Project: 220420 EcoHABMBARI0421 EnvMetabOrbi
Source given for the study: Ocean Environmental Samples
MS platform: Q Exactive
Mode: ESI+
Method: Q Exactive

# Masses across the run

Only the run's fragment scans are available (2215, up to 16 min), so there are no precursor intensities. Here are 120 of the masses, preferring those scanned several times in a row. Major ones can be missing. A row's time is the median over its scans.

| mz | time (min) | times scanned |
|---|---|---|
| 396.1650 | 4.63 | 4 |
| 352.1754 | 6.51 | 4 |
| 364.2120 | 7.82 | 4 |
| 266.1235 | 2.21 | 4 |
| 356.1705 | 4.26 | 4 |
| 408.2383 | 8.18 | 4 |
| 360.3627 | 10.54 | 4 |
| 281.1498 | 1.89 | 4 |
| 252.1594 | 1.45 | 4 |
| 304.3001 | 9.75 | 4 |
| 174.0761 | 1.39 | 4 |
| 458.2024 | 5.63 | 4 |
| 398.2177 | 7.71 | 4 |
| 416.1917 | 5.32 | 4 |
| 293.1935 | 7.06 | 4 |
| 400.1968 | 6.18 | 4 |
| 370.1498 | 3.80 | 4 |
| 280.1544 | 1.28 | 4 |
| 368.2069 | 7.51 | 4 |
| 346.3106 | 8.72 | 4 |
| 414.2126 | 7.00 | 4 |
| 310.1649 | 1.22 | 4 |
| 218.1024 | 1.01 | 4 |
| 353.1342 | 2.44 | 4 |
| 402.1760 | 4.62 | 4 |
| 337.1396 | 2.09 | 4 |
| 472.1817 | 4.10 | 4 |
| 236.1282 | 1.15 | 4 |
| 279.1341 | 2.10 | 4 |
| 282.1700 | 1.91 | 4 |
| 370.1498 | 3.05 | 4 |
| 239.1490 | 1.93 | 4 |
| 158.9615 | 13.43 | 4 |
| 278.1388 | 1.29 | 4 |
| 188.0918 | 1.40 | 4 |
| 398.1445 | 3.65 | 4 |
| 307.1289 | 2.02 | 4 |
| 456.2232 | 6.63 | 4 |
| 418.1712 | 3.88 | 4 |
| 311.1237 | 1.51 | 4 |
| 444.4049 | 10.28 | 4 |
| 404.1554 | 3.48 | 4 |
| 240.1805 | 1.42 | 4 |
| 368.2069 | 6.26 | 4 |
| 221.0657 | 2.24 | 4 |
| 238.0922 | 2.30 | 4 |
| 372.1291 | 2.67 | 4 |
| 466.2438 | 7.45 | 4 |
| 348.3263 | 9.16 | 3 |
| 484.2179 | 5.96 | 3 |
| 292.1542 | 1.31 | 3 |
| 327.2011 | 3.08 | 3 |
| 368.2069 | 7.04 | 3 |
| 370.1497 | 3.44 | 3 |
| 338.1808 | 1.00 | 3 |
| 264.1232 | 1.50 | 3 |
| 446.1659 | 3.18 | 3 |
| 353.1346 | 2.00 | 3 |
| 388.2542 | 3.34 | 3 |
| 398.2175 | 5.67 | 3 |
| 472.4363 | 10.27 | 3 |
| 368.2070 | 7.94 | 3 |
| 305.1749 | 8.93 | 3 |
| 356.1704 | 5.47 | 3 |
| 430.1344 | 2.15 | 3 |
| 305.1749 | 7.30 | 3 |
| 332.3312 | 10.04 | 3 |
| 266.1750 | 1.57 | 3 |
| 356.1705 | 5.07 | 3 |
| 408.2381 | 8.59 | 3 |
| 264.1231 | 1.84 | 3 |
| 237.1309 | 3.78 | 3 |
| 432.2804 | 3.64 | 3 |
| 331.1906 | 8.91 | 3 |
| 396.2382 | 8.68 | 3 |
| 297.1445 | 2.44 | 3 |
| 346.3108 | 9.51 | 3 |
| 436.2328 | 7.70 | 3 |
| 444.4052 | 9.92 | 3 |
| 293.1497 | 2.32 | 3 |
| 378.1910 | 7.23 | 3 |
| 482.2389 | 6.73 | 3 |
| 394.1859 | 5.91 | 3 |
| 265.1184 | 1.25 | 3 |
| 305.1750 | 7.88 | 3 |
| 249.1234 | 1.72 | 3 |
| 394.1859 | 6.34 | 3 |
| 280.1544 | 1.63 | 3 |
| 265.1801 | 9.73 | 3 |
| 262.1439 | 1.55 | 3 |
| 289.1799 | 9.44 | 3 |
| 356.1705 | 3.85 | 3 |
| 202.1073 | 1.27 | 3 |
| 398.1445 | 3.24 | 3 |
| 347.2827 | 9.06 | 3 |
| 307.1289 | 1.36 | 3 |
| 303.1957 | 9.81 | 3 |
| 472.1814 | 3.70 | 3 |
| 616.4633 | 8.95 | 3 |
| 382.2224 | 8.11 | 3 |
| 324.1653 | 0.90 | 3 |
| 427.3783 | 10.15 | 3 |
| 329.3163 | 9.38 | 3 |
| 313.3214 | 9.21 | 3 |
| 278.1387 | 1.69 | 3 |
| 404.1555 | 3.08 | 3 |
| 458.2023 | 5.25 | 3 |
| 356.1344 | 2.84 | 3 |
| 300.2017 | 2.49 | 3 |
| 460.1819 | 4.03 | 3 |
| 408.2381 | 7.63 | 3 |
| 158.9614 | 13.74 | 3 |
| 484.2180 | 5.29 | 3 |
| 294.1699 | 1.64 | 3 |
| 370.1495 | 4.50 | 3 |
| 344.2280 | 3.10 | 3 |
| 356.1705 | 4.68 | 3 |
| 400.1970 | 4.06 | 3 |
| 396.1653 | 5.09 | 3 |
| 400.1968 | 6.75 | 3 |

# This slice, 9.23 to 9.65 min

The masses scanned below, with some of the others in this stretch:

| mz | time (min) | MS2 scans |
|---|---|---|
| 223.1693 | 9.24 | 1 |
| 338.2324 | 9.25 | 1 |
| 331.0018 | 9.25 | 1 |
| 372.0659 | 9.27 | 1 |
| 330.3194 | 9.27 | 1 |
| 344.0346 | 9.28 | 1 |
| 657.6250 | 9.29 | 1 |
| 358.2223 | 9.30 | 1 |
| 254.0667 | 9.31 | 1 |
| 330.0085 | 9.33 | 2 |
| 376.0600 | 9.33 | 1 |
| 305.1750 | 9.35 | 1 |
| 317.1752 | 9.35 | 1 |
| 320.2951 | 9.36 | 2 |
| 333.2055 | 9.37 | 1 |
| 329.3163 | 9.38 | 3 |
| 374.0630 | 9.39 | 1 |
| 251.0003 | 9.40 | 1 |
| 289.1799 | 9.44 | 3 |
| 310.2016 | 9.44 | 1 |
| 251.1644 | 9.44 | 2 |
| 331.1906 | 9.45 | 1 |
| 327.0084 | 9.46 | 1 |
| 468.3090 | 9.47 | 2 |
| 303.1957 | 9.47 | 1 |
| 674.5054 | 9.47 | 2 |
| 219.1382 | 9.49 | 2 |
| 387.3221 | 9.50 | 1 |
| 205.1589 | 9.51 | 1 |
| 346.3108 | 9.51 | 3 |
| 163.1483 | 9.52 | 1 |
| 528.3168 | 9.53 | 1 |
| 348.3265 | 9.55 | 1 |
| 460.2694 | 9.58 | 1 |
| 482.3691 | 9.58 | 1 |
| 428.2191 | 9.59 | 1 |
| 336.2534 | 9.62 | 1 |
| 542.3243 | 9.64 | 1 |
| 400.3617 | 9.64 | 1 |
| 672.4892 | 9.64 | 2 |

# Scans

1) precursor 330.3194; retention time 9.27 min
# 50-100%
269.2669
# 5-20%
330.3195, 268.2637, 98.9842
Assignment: The ion is C19H41N2O2+. The selected precursor is its M+1 isotope peak.

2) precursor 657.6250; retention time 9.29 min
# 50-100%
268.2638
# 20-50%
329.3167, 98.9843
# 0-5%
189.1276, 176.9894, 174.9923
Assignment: Likely formula C19H40N2O2 ([2M+H]+, ion C38H81N4O4+). Confidence 0.77. Likely class: Fatty Acyls. This ion alone may not settle the call.
Peak assignments:
- 268.2638: C17H34NO+
- 329.3167: C19H41N2O2+

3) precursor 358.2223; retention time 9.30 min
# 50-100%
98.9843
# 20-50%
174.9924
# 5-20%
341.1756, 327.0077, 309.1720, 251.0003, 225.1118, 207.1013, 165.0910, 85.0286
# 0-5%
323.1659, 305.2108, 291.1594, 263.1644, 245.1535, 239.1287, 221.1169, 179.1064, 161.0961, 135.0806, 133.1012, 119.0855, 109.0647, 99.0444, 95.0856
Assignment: The ion is C18H32NO6+. A better scan would help confirm this. Much of the strong signal is not assigned to this ion.

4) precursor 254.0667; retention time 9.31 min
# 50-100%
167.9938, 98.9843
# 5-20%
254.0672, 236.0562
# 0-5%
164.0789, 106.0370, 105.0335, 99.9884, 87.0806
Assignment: The ion is C12H16NOS2+. A better scan would help confirm this. Much of the strong signal is not assigned to this ion.

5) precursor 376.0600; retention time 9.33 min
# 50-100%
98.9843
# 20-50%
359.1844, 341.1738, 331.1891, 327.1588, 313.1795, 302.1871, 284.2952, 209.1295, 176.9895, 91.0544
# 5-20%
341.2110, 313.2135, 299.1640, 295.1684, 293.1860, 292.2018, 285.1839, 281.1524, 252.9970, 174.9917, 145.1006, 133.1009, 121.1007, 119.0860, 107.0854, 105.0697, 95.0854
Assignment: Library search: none. No formula scored well. Low-mass fragments fit 133.1009 C10H13+, 119.0860 C9H11+, 107.0854 C8H11+, 105.0697 C8H9+, 95.0854 C7H11+, 91.0544 C7H7+.

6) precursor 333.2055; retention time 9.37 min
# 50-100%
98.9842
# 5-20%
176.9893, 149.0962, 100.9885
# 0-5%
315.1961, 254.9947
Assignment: Best ion formula, uncertain: C20H29O4+. A better scan would help confirm this. Much of the strong signal is not assigned to this ion.

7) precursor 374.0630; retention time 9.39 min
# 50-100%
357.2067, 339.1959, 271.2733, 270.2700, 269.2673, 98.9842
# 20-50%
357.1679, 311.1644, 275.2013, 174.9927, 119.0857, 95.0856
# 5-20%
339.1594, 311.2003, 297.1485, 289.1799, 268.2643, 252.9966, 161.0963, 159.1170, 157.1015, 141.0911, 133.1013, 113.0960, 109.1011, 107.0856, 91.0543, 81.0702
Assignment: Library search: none. No formula scored well. Low-mass fragments fit 159.1170 C12H15+, 157.1015 C12H13+, 141.0911 C8H13O2+, 133.1013 C10H13+, 119.0857 C9H11+, 113.0960 C7H13O+, 109.1011 C8H13+, 107.0856 C8H11+, 95.0856 C7H11+, 91.0543 C7H7+, 81.0702 C6H9+.

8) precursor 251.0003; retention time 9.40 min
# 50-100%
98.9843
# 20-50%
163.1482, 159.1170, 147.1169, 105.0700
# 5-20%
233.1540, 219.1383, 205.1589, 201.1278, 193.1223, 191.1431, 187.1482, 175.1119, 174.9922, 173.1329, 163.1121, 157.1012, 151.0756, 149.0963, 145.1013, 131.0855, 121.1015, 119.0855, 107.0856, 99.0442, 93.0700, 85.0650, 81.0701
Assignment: Best ion formula, uncertain: C6H14Cl2O4P+. Much of the strong signal is not assigned to this ion.

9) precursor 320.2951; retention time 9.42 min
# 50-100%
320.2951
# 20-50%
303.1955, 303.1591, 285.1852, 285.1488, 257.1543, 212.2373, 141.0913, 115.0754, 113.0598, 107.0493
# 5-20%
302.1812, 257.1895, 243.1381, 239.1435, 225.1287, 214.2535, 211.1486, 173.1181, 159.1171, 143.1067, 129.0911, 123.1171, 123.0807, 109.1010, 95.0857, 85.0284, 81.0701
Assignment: Best ion formula, uncertain: C21H38NO+. Possibly formed in the source. Much of the strong signal is not assigned to this ion.

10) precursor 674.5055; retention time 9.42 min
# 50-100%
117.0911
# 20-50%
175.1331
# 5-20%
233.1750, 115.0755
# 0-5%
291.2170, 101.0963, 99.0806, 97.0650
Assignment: [M+NH4]+ of C33H68O12, probably PPG (11), CC(O)COC(C)COC(C)COC(C)COC(C)COC(C)COC(C)COC(C)COC(C)COC(C)COC(C)CO. Confidence 0.71. Likely class: Organooxygen compounds.
Peak assignments:
- 99.0806: C6H11O+
- 101.0963: C6H13O+
- 115.0755: C6H11O2+
- 117.0911: C6H13O2+
- 175.1331: C9H19O3+
- 233.1750: C12H25O4+
Candidates for C33H68O12 [M+NH4]+, with the chance of each:
- PPG (11), CC(O)COC(C)COC(C)COC(C)COC(C)COC(C)COC(C)COC(C)COC(C)COC(C)COC(C)CO (71%)
- something else (29%)

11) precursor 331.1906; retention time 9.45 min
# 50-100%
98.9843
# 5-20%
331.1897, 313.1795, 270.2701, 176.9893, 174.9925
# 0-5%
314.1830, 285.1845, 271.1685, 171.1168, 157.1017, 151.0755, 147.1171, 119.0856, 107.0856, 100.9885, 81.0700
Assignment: The ion is C20H27O4+. Much of the strong signal is not assigned to this ion.

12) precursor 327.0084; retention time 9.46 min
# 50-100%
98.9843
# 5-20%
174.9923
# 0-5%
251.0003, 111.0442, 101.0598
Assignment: Best ion formula, uncertain: C9H19Cl3O4P+. Confidence 0.80.
Candidates for C9H18Cl3O4P [M+H]+, with the chance of each:
- Tris(2-chloropropyl) phosphate, CC(Cl)COP(=O)(OCC(C)Cl)OCC(C)Cl (38%)
- Tris(1-chloro-2-propyl)phosphate, CC(CCl)OP(=O)(OC(C)CCl)OC(C)CCl (17%)
- bis(1-chloropropan-2-yl) 2-chloropropyl phosphate, CC(Cl)COP(=O)(OC(C)CCl)OC(C)CCl (6%)
- 1-chloropropan-2-yl bis(2-chloropropyl) phosphate, CC(Cl)COP(=O)(OCC(C)Cl)OC(C)CCl (4%)
- Tris(3-chloropropyl) phosphate, O=P(OCCCCl)(OCCCCl)OCCCCl (4%)
- something else (31%)

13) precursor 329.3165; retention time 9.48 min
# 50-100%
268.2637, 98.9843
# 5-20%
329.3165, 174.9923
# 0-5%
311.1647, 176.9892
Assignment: [M+H]+ of C19H40N2O2; a weak lead is N,N-dimethyl-3-(tetradecanoylamino)propan-1-amine oxide, CCCCCCCCCCCCCC(=O)NCCC[N+](C)(C)[O-] or something close to it. Confidence 0.70. Likely class: Fatty Acyls.
Peak assignments:
- 268.2637: C17H34NO+ (C2H7NO lost)
- 329.3165: C19H41N2O2+ (precursor)

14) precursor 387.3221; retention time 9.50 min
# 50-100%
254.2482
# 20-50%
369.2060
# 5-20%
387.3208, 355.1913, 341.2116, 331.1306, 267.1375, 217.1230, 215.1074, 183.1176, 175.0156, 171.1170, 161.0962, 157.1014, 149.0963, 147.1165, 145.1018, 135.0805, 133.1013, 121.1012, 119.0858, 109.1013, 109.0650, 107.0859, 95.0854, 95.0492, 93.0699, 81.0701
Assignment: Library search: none. Tentative formulas, best first: C21H43N2O4+, score 0.48. Low-mass fragments fit 171.1170 C13H15+, 157.1014 C12H13+, 149.0963 C10H13O+, 147.1165 C11H15+, 145.1018 C11H13+, 135.0805 C9H11O+, 133.1013 C10H13+, 121.1012 C9H13+, 119.0858 C9H11+, 109.1013 C8H13+, 109.0650 C7H9O+, 107.0859 C8H11+, 95.0854 C7H11+, 95.0492 C6H7O+, 93.0699 C7H9+, 81.0701 C6H9+.

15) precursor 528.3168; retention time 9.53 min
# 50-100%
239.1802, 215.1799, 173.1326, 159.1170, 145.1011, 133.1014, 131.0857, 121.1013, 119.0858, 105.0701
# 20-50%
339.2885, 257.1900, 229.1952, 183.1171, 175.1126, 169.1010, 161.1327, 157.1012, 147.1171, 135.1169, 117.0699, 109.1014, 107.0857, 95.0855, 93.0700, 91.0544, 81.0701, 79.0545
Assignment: Best ion formula, uncertain: C27H46NO9+. Confidence 0.60.
Peak assignments:
- 79.0545: C6H7+
- 81.0701: C6H9+
- 91.0544: C7H7+
- 93.0700: C7H9+
- 95.0855: C7H11+
- 105.0701: C8H9+
- 107.0857: C8H11+
- 109.1014: C8H13+
- 117.0699: C9H9+
- 119.0858: C9H11+
- 121.1013: C9H13+
- 131.0857: C10H11+
- 133.1014: C10H13+
- 135.1169: C10H15+
- 145.1011: C11H13+
- 147.1171: C11H15+
- 157.1012: C12H13+
- 159.1170: C12H15+
- 161.1327: C12H17+
- 169.1010: C13H13+
- 173.1326: C13H17+
- 175.1126: C12H15O+
- 183.1171: C14H15+
- 215.1799: C16H23+
- 229.1952: C17H25+
- 239.1802: C18H23+
- 257.1900: C18H25O+

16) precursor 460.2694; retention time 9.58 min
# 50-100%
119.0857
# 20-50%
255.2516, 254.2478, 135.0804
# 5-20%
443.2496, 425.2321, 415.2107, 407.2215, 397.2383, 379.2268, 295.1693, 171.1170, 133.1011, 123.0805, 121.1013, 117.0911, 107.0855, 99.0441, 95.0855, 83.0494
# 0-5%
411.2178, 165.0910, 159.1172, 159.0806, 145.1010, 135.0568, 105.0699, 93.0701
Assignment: Best ion formula, uncertain: C26H38NO6+. A better scan would help confirm this. Confidence 0.88.
Peak assignments:
- 83.0494: C5H7O+
- 93.0701: C7H9+
- 95.0855: C7H11+
- 99.0441: C5H7O2+
- 105.0699: C8H9+
- 107.0855: C8H11+
- 117.0911: C6H13O2+
- 119.0857: C9H11+
- 121.1013: C9H13+
- 123.0805: C8H11O+
- 133.1011: C10H13+
- 135.0804: C9H11O+
- 145.1010: C11H13+
- 159.0806: C11H11O+
- 159.1172: C12H15+
- 165.0910: C10H13O2+
- 171.1170: C13H15+
- 254.2478: C16H32NO+
- 295.1693: C20H23O2+
- 379.2268: C25H31O3+
- 397.2383: C25H33O4+ (CH5NO2 lost)
- 407.2215: C26H31O4+ (2 H2O + NH3 lost)
- 411.2178: C25H31O5+
- 415.2107: C24H31O6+ (C2H7N lost)
- 425.2321: C26H33O5+ (H2O + NH3 lost)

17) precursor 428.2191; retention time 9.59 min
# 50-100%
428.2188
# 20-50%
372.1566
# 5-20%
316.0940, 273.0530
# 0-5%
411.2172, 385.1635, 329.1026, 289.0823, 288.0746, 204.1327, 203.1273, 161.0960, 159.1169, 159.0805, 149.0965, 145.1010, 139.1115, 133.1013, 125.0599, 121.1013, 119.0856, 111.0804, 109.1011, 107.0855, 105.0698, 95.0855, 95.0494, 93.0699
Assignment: Likely metal adduct ion. Confidence 0.66.

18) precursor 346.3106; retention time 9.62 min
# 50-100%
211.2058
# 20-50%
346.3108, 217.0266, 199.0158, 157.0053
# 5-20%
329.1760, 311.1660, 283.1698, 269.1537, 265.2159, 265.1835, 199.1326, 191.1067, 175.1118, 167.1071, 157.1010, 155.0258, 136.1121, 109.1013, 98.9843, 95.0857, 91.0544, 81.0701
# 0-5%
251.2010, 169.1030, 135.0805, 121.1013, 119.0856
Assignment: Best ion formula, uncertain: C23H40NO+. A better scan would help confirm this.

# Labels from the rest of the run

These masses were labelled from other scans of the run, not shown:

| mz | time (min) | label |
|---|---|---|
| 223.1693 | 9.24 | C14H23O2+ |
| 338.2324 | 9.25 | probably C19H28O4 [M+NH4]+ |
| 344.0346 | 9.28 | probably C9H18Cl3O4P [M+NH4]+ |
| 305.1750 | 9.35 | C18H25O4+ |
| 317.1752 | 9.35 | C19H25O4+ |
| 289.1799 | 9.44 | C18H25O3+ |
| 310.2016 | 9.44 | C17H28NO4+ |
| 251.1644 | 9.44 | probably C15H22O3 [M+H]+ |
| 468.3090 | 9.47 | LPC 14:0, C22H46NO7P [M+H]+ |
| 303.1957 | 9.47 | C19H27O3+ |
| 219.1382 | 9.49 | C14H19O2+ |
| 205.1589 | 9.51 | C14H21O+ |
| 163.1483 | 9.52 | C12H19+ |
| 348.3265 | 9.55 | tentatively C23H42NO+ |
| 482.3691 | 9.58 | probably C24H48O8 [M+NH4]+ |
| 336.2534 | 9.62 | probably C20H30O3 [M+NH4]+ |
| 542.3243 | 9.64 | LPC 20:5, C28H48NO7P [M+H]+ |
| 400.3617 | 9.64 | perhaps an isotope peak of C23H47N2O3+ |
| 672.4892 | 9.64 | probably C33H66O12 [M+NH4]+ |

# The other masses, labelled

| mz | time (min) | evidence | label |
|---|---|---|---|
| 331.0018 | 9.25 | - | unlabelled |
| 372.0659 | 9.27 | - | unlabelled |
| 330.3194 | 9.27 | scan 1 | perhaps an isotope peak of C19H41N2O2+ |
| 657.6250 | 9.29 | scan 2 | probably C19H40N2O2 [2M+H]+ |
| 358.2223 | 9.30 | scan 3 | probably C18H32NO6+ (the spectrum may be mixed) |
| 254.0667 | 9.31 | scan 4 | probably C12H16NOS2+ (the spectrum may be mixed) |
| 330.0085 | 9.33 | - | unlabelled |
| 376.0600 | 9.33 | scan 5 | unlabelled |
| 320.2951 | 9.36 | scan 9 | tentatively C21H38NO+ (the spectrum may be mixed) |
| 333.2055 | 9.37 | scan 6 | tentatively C20H29O4+ (the spectrum may be mixed) |
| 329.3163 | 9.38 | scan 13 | tentatively N,N-dimethyl-3-(tetradecanoylamino)propan-1-amine oxide or an isomer, C19H40N2O2 [M+H]+, usually a lab contaminant |
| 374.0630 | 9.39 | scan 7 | unlabelled |
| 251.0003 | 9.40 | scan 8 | tentatively C6H14Cl2O4P+ (the spectrum may be mixed) |
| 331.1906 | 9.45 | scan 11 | probably C20H27O4+ (the spectrum may be mixed) |
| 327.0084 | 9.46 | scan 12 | tentatively C9H19Cl3O4P+ |
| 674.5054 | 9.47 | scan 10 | likely PPG (11), C33H68O12 [M+NH4]+, usually a lab contaminant |
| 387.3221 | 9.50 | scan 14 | unlabelled |
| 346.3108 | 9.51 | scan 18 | tentatively C23H40NO+ |
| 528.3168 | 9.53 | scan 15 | tentatively C27H46NO9+ |
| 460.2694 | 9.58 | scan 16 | tentatively C26H38NO6+ |
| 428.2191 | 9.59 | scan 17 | probably a metal adduct ion |